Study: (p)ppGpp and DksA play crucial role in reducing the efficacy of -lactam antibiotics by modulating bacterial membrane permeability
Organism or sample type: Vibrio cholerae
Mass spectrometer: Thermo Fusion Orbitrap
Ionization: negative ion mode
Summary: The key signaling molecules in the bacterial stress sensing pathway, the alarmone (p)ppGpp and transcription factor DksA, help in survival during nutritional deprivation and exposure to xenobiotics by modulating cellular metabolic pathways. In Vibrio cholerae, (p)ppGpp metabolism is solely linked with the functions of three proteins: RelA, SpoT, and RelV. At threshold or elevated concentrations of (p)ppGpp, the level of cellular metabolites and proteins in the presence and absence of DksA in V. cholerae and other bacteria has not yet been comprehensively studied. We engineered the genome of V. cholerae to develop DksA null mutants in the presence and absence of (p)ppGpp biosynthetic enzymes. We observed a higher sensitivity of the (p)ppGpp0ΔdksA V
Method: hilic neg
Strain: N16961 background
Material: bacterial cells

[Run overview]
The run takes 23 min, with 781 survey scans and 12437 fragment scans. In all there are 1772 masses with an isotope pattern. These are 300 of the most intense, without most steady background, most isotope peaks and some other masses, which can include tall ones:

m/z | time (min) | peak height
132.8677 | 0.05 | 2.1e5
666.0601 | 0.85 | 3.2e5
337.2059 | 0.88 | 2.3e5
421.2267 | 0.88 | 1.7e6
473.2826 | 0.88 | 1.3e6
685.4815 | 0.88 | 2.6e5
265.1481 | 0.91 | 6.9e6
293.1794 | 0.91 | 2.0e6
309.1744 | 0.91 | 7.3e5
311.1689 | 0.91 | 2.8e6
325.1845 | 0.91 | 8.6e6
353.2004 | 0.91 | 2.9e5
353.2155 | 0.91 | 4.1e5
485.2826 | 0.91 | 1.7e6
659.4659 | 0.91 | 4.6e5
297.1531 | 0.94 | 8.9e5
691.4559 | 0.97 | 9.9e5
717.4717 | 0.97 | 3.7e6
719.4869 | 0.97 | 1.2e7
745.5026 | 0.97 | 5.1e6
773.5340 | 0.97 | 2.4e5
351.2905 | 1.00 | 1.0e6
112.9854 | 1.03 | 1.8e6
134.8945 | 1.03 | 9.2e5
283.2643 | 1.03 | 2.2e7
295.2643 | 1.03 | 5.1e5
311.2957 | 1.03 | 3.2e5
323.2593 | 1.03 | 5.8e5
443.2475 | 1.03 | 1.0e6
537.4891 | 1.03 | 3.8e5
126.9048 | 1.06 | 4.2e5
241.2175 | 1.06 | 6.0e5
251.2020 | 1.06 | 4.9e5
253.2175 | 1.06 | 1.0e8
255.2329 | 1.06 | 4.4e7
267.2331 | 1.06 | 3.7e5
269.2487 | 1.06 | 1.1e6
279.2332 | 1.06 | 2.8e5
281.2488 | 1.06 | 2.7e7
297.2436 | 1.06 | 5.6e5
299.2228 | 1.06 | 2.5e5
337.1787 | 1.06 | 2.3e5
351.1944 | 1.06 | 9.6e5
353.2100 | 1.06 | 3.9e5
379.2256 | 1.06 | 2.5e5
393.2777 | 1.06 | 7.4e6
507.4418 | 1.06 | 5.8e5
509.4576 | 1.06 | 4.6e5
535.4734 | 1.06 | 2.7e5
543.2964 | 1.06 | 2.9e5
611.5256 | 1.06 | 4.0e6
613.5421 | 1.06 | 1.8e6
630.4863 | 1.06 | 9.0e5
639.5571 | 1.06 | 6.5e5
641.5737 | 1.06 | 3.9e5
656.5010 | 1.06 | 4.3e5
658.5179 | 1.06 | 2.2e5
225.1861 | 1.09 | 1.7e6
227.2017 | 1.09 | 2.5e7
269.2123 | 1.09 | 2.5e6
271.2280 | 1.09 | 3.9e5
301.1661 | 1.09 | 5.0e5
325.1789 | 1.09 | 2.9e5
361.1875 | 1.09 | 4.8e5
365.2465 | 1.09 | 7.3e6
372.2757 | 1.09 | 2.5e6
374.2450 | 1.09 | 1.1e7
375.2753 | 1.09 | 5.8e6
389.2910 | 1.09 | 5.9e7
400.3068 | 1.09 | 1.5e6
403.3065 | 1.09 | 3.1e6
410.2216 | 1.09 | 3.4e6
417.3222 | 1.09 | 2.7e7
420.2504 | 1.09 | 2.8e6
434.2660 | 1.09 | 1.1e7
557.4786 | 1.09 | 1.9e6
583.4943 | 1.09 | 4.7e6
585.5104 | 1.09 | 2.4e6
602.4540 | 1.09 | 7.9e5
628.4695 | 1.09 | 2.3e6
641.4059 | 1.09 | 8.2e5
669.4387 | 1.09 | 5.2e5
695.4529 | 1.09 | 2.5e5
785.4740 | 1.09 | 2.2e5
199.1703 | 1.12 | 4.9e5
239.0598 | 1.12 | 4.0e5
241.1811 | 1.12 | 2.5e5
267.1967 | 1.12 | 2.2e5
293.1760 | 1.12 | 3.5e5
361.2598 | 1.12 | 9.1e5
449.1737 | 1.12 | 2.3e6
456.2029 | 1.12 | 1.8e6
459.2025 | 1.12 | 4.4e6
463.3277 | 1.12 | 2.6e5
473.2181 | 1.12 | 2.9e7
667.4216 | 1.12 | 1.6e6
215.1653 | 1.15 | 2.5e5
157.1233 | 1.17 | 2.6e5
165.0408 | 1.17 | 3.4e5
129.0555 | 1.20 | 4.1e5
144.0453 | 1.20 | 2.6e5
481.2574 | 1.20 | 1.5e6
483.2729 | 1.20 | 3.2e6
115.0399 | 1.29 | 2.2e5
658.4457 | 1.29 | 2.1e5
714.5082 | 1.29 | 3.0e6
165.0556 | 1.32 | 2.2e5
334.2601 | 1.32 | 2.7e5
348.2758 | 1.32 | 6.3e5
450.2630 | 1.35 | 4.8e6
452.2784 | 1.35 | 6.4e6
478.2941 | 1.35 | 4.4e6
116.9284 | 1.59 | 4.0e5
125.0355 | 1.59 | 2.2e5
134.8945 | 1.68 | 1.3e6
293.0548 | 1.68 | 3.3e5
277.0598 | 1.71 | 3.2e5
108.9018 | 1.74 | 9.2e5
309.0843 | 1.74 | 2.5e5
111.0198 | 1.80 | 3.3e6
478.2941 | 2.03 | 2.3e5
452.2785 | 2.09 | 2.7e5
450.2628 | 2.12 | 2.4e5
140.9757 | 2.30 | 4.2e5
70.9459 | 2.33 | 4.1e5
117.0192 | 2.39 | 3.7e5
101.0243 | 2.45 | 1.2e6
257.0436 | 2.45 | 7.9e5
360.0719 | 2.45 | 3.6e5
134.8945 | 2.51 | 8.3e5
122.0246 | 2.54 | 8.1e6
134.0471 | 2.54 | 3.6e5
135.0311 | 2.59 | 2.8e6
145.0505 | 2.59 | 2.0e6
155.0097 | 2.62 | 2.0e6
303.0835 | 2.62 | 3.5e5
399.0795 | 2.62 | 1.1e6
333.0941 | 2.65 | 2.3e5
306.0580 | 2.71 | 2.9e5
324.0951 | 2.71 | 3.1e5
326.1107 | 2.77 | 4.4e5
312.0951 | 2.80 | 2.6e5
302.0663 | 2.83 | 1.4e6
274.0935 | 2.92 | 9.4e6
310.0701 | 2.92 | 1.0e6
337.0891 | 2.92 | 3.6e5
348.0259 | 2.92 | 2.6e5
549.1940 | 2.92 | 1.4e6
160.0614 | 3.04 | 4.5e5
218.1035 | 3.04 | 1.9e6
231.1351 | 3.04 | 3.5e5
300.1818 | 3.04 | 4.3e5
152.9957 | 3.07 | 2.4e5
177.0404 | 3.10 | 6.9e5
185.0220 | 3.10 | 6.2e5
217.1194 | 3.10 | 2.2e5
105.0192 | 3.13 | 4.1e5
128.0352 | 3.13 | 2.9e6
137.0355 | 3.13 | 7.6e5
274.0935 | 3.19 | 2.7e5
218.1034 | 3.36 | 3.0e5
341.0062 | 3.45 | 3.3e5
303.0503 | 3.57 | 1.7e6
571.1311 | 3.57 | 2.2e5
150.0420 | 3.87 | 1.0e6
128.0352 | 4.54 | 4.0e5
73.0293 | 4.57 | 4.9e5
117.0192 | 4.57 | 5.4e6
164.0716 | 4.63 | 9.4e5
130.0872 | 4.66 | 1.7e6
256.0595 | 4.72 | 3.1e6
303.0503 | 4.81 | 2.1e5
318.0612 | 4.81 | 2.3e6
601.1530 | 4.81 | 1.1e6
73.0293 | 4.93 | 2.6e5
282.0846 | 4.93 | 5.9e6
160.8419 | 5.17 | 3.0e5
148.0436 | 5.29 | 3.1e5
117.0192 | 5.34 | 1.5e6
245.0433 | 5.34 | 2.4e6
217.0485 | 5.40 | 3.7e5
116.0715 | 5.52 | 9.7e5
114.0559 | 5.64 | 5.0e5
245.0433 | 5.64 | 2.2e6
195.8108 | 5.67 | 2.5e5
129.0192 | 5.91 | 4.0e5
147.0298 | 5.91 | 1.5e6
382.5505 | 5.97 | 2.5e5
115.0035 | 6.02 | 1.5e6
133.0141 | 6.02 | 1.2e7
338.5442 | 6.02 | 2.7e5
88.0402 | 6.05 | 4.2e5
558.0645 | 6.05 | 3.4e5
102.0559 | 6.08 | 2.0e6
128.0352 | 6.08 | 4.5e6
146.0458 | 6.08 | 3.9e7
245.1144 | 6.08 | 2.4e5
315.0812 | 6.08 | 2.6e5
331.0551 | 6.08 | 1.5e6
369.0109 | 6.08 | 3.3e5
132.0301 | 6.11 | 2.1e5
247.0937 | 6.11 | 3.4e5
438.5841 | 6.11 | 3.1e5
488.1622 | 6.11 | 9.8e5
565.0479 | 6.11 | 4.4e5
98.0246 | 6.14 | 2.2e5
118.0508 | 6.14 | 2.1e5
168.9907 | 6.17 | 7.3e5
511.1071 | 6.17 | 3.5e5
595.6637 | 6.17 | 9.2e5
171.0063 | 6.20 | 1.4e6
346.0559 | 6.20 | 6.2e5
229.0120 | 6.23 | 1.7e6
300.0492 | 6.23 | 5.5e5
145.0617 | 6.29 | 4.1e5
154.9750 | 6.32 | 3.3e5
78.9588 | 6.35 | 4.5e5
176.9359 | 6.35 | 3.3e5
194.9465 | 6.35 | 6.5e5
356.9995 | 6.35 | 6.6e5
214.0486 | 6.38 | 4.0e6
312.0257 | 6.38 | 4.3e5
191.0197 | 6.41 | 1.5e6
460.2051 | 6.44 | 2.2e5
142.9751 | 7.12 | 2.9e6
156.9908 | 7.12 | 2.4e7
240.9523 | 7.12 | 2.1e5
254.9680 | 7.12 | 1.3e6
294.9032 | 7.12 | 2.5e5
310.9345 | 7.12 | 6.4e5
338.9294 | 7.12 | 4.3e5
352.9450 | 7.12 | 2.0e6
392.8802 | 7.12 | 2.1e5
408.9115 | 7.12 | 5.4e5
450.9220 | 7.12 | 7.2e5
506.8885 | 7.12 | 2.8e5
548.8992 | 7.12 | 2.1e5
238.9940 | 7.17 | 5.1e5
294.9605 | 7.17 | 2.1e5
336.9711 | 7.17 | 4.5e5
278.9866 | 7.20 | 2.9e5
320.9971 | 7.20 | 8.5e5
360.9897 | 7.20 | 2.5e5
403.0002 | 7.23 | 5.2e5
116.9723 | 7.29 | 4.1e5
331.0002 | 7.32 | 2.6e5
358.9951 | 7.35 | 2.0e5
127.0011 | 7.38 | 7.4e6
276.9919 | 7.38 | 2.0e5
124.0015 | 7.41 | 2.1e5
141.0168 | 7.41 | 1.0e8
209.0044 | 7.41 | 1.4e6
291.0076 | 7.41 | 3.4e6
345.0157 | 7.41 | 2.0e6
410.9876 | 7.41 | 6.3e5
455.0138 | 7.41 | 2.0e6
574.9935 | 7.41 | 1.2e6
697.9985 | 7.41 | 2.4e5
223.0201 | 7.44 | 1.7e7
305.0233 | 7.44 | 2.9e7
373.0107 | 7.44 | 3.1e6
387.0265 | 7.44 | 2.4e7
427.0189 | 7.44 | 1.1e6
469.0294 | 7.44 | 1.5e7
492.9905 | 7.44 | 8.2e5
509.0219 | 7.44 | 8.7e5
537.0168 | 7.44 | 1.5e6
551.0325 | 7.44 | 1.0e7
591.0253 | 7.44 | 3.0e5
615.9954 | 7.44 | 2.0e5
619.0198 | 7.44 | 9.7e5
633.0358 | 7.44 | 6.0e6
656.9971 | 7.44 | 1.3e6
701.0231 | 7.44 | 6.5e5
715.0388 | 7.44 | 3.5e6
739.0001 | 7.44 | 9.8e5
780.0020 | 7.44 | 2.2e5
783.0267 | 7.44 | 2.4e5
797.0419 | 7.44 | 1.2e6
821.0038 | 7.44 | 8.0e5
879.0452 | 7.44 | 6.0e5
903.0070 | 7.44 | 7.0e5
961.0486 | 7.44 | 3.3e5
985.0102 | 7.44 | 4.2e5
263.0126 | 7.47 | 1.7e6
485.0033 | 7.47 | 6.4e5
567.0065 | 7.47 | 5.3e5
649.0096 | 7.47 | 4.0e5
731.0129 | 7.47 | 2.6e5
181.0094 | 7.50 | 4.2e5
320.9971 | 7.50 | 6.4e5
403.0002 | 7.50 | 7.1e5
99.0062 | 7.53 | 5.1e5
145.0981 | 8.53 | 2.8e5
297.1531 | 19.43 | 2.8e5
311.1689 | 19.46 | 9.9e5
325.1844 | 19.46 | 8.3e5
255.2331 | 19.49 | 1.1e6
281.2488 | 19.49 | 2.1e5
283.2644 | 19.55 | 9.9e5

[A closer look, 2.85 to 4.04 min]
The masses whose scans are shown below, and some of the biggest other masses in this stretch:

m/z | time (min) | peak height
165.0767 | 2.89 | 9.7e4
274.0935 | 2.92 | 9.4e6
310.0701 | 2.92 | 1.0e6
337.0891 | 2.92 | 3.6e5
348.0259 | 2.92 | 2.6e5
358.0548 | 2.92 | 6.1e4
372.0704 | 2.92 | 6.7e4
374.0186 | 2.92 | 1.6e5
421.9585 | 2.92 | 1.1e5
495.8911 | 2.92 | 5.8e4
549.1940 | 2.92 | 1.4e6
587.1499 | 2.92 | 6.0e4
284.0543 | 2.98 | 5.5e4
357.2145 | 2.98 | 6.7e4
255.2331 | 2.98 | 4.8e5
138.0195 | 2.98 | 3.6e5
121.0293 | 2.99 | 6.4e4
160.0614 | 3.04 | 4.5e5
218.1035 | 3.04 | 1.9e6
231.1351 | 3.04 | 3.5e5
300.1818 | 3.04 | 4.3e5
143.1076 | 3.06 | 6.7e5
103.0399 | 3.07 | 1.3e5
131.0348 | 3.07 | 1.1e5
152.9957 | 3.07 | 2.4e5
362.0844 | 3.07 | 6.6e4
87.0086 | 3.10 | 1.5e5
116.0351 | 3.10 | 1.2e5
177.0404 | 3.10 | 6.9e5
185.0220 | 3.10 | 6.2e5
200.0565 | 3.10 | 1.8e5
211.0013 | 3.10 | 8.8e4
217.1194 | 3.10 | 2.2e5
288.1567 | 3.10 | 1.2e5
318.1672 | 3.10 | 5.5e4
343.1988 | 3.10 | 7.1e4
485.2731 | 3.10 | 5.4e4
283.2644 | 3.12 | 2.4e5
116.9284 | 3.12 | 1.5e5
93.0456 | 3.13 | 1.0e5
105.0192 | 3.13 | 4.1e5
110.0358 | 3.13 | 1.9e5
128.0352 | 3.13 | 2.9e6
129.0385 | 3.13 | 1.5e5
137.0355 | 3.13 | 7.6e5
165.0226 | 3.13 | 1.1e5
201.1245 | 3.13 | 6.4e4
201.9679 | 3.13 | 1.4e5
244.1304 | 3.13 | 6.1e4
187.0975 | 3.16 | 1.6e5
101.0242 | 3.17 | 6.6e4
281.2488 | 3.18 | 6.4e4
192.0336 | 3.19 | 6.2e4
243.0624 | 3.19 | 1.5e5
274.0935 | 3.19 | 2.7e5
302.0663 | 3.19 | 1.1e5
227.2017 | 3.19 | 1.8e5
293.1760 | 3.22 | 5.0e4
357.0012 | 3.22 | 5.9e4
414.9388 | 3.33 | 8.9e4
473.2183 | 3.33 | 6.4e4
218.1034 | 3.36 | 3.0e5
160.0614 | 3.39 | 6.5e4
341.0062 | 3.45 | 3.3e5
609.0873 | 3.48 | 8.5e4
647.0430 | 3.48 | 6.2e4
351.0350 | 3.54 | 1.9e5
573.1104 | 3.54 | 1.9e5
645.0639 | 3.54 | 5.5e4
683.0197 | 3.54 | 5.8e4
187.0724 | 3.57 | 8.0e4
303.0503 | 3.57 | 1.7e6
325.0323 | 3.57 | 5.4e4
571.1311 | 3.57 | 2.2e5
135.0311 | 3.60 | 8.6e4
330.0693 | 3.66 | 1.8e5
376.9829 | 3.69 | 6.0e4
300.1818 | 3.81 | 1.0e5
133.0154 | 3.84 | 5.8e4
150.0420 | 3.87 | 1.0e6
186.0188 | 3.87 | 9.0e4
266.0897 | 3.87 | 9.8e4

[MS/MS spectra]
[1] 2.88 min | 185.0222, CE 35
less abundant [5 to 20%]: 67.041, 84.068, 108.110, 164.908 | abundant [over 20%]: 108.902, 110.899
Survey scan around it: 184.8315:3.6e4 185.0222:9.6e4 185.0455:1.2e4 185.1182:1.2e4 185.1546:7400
Reads as inorganic or metal-containing ion.

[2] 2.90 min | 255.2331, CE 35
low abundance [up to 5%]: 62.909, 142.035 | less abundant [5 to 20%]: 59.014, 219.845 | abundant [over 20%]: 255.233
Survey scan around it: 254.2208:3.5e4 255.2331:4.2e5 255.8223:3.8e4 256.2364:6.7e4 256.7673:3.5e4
Tentative composition C16H31O2-.

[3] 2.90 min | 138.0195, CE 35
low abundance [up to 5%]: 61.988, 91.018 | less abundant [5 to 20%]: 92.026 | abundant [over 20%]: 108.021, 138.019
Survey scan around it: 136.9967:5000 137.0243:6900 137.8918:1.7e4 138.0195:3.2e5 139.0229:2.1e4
C6H4NO3-; most likely C6H5NO3 as [M-H]-. No structure assigned.

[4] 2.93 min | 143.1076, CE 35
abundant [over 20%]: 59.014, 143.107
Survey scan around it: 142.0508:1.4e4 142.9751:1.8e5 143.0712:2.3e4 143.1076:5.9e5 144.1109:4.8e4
C8H15O2-; most likely C8H16O2 as [M-H]-. No structure assigned. A better scan would help confirm this.
Annotated peaks: 59.014 C2H3O2- (loss of C6H12); 143.107 precursor
Possible structures for C8H16O2 [M-H]- (probability): Hexyl acetate, CCCCCCOC(C)=O (0.22); none of these (0.78)

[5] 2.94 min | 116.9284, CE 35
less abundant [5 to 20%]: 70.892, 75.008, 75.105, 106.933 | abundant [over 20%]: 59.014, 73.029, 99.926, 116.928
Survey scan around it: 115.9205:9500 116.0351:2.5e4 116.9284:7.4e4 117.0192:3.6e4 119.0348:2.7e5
Unassigned.

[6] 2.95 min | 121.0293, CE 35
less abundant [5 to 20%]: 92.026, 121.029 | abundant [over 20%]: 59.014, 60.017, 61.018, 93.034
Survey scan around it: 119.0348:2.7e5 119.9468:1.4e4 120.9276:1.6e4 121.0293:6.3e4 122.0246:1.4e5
C7H5O2-; most likely C7H6O2 as [M-H]-. No structure assigned.

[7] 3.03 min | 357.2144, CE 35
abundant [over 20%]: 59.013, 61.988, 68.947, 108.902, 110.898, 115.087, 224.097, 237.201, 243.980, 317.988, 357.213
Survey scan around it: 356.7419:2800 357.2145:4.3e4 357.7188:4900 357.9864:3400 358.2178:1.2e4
Ion formula C16H29N4O5-; adduct and structure open. A better scan would help confirm this.

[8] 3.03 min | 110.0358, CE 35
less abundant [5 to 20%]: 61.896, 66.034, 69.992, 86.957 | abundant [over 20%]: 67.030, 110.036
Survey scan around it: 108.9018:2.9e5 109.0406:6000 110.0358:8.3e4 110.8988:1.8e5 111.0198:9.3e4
C4H4N3O-; most likely C4H5N3O as [M-H]-. No structure assigned.
Annotated peaks: 67.030 C3H3N2- (loss of HNCO); 110.036 precursor

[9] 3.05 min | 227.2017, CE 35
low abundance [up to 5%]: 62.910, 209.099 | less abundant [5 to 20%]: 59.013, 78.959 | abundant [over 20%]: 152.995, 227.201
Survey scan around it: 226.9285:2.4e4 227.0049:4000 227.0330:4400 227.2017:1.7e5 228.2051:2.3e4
Tentative composition C14H27O2-.

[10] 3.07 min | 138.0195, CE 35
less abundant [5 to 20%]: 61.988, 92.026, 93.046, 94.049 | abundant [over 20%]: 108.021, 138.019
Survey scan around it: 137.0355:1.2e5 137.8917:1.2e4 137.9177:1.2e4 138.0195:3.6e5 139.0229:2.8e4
Ion formula C6H4NO3-; adduct and structure open.

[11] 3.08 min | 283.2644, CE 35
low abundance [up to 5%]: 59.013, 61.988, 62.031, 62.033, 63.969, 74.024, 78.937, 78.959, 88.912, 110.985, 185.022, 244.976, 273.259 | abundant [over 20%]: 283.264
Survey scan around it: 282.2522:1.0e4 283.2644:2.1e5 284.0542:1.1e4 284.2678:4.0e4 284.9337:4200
Tentative composition C18H35O2-.

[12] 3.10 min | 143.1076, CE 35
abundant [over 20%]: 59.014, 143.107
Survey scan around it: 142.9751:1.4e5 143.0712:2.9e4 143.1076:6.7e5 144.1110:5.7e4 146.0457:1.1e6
C8H15O2-; most likely C8H16O2 as [M-H]-. No structure assigned.
Annotated peaks: 59.014 C2H3O2- (loss of C6H12); 143.107 precursor
Possible structures for C8H16O2 [M-H]- (probability): Hexyl acetate, CCCCCCOC(C)=O (0.25); none of these (0.75)

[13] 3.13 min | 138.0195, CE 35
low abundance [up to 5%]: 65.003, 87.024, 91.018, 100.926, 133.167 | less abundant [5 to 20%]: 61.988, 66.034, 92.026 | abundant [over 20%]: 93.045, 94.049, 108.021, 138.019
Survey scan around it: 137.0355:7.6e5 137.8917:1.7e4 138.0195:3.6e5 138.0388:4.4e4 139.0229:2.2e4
Ion formula C6H4NO3-; adduct and structure open.

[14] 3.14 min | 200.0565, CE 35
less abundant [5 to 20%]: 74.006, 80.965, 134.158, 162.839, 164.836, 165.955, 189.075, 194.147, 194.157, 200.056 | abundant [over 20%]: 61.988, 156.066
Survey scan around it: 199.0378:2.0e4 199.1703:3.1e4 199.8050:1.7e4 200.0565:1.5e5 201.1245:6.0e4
Tentative composition C8H10NO5-.
Annotated peaks: 156.066 C7H10NO3- (loss of CO2); 200.056 precursor

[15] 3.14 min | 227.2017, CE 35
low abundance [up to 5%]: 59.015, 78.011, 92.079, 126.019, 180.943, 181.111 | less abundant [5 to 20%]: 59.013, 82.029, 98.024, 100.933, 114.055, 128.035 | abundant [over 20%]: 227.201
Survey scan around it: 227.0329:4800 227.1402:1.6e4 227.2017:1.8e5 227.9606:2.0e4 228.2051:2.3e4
Ion formula C14H27O2-; adduct and structure open.

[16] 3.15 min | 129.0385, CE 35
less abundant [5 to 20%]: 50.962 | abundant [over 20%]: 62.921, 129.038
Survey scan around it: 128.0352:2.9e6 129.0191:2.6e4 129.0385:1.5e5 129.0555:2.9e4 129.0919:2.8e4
Tentative composition C5H6NO3-. What was isolated is the M+1 isotope of that ion.

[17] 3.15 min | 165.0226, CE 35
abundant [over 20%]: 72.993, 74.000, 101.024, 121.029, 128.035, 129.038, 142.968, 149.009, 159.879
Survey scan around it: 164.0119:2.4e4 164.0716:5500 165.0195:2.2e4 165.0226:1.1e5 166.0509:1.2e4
Tentative composition C5H9O4S-.

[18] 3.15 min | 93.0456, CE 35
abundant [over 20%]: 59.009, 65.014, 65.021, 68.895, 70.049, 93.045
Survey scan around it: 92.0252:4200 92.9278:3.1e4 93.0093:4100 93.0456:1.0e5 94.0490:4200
Ion formula C5H5N2-; adduct and structure open. Possibly formed in the source. Some main peaks are unassigned, so the spectrum may be mixed.

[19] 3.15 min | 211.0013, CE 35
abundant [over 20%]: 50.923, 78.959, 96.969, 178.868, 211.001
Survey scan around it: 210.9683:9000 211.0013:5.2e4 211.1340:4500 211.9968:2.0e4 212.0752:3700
C5H8O7P-; most likely C5H9O7P as [M-H]-. No structure assigned.
Annotated peaks: 78.959 O3P- (loss of C5H8O4); 96.969 H2O4P- (loss of C5H6O3); 211.001 precursor
Possible structures for C5H9O7P [M-H]- (probability): O=P1(O)OC2OC(CO)C(O)C2O1 (0.09); [(E)-2,3-dihydroxy-4-oxopent-2-enyl] dihydrogen phosphate, CC(=O)C(O)=C(O)COP(=O)(O)O (0.08); 2-hydroxy-3,4-diketopentyl phosphate, CC(=O)C(=O)C(O)COP(=O)(O)O (0.03); none of these (0.80)

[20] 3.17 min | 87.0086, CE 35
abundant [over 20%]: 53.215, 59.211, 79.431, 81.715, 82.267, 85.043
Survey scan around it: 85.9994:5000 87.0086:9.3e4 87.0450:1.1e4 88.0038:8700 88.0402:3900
Ion formula C3H3O3-; adduct and structure open. Possibly formed in the source. Some main peaks are unassigned, so the spectrum may be mixed.

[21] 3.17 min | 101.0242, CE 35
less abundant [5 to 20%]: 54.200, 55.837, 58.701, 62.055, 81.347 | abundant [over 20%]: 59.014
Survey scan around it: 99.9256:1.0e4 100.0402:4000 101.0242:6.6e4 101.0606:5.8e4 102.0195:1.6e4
Ion formula C4H5O3-; adduct and structure open. A better scan would help confirm this.
Annotated peaks: 59.014 C2H3O2- (loss of C2H2O)

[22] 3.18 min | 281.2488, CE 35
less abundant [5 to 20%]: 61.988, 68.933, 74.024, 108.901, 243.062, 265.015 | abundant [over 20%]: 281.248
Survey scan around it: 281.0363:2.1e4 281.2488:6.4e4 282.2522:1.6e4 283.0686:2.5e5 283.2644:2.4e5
Tentative composition C18H33O2-.

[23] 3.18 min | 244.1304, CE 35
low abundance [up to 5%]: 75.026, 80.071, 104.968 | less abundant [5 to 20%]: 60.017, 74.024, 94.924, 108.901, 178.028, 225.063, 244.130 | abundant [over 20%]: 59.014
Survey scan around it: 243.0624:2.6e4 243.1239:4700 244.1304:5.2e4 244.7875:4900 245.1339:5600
C10H18N3O4-; most likely C10H19N3O4 as [M-H]-. No structure assigned. A better scan would help confirm this.
Annotated peaks: 59.014 C2H3O2- (loss of C8H15N3O2); 74.024 C2H4NO2- (loss of C8H14N2O2); 244.130 precursor

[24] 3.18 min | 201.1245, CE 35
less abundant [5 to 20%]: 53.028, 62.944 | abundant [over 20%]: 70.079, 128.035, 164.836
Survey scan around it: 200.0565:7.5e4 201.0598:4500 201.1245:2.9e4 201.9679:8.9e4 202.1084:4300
C9H17N2O3-; most likely C9H18N2O3 as [M-H]-. No structure assigned. Class: Carboxylic acids and derivatives.
Annotated peaks: 128.035 C5H6NO3- (loss of C4H11N)

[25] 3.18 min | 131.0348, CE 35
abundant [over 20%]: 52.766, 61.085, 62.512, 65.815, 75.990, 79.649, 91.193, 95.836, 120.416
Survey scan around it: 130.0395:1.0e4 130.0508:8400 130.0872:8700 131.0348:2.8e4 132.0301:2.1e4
Ion formula C5H7O4-; adduct and structure open. Another ion of the same compound would help confirm this. Some main peaks are unassigned, so the spectrum may be mixed.

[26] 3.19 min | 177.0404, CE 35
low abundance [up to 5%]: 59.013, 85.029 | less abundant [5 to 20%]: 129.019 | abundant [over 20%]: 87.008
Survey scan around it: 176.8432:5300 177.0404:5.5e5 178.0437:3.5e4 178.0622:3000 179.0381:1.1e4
[M-H]- of 2-keto-3-deoxy-d-gluconic acid (C6H10O6); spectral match. O=C(O)C(=O)CC(O)C(O)CO.
Annotated peaks: 59.013 C2H3O2- acetate or sugar cross-ring ion; 85.029 C4H5O2- (loss of C2H4O4); 87.008 C3H3O3- (loss of C3H6O3); 129.019 C5H5O4- (loss of CH4O2)

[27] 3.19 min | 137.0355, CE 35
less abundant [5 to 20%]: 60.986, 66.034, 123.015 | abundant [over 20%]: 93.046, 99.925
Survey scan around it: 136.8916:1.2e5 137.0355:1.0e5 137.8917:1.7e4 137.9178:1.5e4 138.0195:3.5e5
C6H5N2O2-; most likely C6H6N2O2 as [M-H]-. No structure assigned.
Annotated peaks: 66.034 C4H4N- (loss of C2HNO2); 93.046 C5H5N2- (loss of CO2)
Possible structures for C6H6N2O2 [M-H]- (probability): Urocanic acid, O=C(O)C=Cc1cnc[nH]1 (0.26); 2-aminonicotinic acid, Nc1ncccc1C(=O)O (0.04); 4-aminonicotinic acid, Nc1ccncc1C(=O)O (0.04); none of these (0.66)

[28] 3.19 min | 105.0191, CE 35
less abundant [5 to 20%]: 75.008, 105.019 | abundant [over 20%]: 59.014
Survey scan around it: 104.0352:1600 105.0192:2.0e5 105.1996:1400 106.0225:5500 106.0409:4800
Ion formula C3H5O4-; adduct and structure open.
Annotated peaks: 59.014 C2H3O2- (loss of CH2O2); 75.008 C2H3O3- (loss of CH2O); 105.019 precursor

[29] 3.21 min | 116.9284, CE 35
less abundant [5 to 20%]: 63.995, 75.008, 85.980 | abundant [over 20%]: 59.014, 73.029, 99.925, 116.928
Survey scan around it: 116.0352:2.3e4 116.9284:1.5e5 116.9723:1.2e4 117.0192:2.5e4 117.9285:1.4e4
Not annotated.

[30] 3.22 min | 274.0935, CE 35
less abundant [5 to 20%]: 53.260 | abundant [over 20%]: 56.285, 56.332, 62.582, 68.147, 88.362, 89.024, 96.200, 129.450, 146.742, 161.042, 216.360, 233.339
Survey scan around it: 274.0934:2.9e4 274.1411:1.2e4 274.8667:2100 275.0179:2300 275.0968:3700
Ion formula C11H16NO7-; adduct and structure open. A better scan would help confirm this. Some main peaks are unassigned, so the spectrum may be mixed.

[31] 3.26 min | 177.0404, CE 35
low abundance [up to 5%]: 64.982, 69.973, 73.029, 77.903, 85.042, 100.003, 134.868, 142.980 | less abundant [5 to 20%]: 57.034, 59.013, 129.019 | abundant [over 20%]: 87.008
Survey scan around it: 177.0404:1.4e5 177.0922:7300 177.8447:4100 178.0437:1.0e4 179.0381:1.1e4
Putatively 2-keto-3-deoxy-d-gluconic acid (C6H10O6, [M-H]-): O=C(O)C(=O)CC(O)C(O)CO.
Annotated peaks: 57.034 C3H5O- (loss of C3H4O5); 59.013 C2H3O2- acetate or sugar cross-ring ion; 73.029 C3H5O2- (loss of C3H4O4); 87.008 C3H3O3- (loss of C3H6O3); 129.019 C5H5O4- (loss of CH4O2)

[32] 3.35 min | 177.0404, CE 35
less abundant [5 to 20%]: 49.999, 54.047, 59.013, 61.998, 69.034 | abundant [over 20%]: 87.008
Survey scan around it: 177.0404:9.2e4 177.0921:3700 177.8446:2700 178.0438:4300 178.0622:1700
C6H9O6-; most likely C6H10O6 as [M-H]-. No structure assigned.
Annotated peaks: 59.013 C2H3O2- (loss of C4H6O4); 69.034 C4H5O- (loss of C2H4O5); 87.008 C3H3O3- (loss of C3H6O3)
Possible structures for C6H10O6 [M-H]- (probability): Glucosone, O=CC(=O)C(O)C(O)C(O)CO (0.13); 2-keto-3-deoxy-d-gluconic acid, O=C(O)C(=O)CC(O)C(O)CO (0.10); 3-deoxy-threo-hex-2-ulopyranosonic acid, O=C(O)C1(O)CC(O)C(O)CO1 (0.05); none of these (0.72)

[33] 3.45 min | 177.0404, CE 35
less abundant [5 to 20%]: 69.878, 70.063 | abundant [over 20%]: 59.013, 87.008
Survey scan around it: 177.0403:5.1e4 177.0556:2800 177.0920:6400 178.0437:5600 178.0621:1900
Ion formula C6H9O6-; adduct and structure open.
Annotated peaks: 59.013 C2H3O2- (loss of C4H6O4); 87.008 C3H3O3- (loss of C3H6O3)

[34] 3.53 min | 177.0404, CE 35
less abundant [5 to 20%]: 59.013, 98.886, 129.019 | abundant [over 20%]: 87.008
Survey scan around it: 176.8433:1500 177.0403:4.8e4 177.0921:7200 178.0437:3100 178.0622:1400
Ion formula C6H9O6-; adduct and structure open.
Annotated peaks: 59.013 C2H3O2- (loss of C4H6O4); 87.008 C3H3O3- (loss of C3H6O3); 129.019 C5H5O4- (loss of CH4O2)

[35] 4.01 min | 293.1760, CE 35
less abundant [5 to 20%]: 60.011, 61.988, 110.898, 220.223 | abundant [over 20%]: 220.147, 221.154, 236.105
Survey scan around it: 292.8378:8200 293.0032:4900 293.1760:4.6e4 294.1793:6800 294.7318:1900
Ion formula C17H25O4-; adduct and structure open.
Annotated peaks: 220.147 C14H20O2-•; 221.154 C14H21O2- (loss of C3H4O2); 236.105 C13H16O4-•

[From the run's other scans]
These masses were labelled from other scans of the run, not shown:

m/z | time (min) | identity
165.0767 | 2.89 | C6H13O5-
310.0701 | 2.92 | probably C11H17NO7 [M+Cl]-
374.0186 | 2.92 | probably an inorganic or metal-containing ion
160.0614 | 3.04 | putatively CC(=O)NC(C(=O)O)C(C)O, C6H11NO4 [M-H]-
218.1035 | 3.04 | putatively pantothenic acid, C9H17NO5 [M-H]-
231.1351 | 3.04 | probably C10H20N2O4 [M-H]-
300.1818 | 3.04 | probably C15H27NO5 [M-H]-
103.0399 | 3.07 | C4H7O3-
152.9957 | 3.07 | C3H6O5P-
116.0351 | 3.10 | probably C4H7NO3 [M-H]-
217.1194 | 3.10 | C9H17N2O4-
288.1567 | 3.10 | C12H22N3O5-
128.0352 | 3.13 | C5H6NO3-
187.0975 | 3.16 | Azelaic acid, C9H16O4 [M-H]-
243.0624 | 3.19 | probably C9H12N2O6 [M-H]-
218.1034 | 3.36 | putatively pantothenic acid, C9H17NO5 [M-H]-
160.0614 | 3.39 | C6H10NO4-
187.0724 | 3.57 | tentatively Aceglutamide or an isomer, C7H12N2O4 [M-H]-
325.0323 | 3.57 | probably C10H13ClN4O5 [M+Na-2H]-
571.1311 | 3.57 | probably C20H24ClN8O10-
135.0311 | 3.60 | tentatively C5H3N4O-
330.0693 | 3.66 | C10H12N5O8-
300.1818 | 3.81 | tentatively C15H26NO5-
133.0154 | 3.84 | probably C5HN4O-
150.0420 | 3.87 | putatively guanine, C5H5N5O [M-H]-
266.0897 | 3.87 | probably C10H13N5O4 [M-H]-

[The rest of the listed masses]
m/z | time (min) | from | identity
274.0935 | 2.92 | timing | probably [M-H]- of the molecule that gives 310.0701 (C11H17NO7)
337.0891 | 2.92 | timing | probably [M+NO3]- of the molecule that gives 310.0701 (C11H17NO7)
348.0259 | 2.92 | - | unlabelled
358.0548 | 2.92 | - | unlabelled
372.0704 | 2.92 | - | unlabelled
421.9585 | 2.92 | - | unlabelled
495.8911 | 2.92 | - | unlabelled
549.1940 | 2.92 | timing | probably [2M-H]- of the molecule that gives 310.0701 (C11H17NO7)
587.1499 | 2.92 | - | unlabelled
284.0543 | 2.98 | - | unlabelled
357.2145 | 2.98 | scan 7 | probably C16H29N4O5-
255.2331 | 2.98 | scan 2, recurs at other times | tentatively C16H31O2- (perhaps background, or a peak's tail)
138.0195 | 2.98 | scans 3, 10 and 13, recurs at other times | probably C6H5NO3 [M-H]- (perhaps background, or a peak's tail)
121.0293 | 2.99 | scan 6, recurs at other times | probably C7H6O2 [M-H]- (perhaps background, or a peak's tail)
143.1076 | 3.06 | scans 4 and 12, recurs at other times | probably C8H16O2 [M-H]- (perhaps background, or a peak's tail)
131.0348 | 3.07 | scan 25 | probably C5H7O4- (the spectrum may be mixed)
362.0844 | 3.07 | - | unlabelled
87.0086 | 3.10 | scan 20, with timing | C3H3O3-, probably an in-source fragment of the molecule that gives 177.0404 (putatively 2-keto-3-deoxy-d-gluconic acid)
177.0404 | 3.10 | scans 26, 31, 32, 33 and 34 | putatively 2-keto-3-deoxy-d-gluconic acid, C6H10O6 [M-H]-
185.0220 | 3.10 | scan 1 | probably an inorganic or metal-containing ion
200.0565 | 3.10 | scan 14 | tentatively C8H10NO5-
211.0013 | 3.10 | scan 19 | probably C5H9O7P [M-H]-
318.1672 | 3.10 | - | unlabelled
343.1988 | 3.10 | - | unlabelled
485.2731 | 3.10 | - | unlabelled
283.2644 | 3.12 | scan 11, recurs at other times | tentatively C18H35O2- (perhaps background, or a peak's tail)
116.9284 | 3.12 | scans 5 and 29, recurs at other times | unlabelled (perhaps background, or a peak's tail)
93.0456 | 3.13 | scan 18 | probably C5H5N2- (the spectrum may be mixed)
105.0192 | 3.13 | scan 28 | C3H5O4-
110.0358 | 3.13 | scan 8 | probably C4H5N3O [M-H]-
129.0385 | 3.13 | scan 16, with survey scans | probably an isotope peak of 128.0352
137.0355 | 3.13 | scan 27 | probably C6H6N2O2 [M-H]-
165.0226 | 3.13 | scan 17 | tentatively C5H9O4S-
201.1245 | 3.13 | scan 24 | probably C9H18N2O3 [M-H]-
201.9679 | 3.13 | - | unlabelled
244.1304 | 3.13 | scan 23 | probably C10H19N3O4 [M-H]-
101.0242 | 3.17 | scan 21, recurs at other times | probably C4H5O3- (perhaps background, or a peak's tail)
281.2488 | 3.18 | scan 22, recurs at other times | tentatively C18H33O2- (perhaps background, or a peak's tail)
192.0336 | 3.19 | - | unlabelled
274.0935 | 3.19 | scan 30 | probably C11H16NO7- (the spectrum may be mixed)
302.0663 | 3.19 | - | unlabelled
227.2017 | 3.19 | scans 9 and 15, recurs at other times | tentatively C14H27O2- (perhaps background, or a peak's tail)
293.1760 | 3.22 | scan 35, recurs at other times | C17H25O4- (perhaps background, or a peak's tail)
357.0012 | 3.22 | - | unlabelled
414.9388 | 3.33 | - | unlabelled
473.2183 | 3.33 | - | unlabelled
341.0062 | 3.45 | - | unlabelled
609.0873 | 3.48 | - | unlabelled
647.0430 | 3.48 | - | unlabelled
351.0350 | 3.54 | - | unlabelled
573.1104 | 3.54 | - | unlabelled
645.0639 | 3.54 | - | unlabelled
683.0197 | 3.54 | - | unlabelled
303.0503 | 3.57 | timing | probably [M-H]- of the molecule that gives 325.0323 (C10H13ClN4O5)
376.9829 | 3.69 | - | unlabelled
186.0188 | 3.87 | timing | probably [M+Cl]- of the molecule that gives 150.0420 (putatively guanine)

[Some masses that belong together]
- At 2.92 min, 4 masses probably come from one molecule, C11H17NO7: 310.0701 [M+Cl]-, 274.0935 [M-H]-, 337.0891 [M+NO3]- and 549.1940 [2M-H]-.
- At 3.10 min, 2 masses probably come from one molecule, putatively 2-keto-3-deoxy-d-gluconic acid (C6H10O6): 177.0404 [M-H]- and 87.0086 fragment.
- At 3.57 min, 2 masses probably come from one molecule, C10H13ClN4O5: 325.0323 [M+Na-2H]- and 303.0503 [M-H]-.
- At 3.87 min, 2 masses probably come from one molecule, putatively guanine (C5H5N5O): 150.0420 [M-H]- and 186.0188 [M+Cl]-.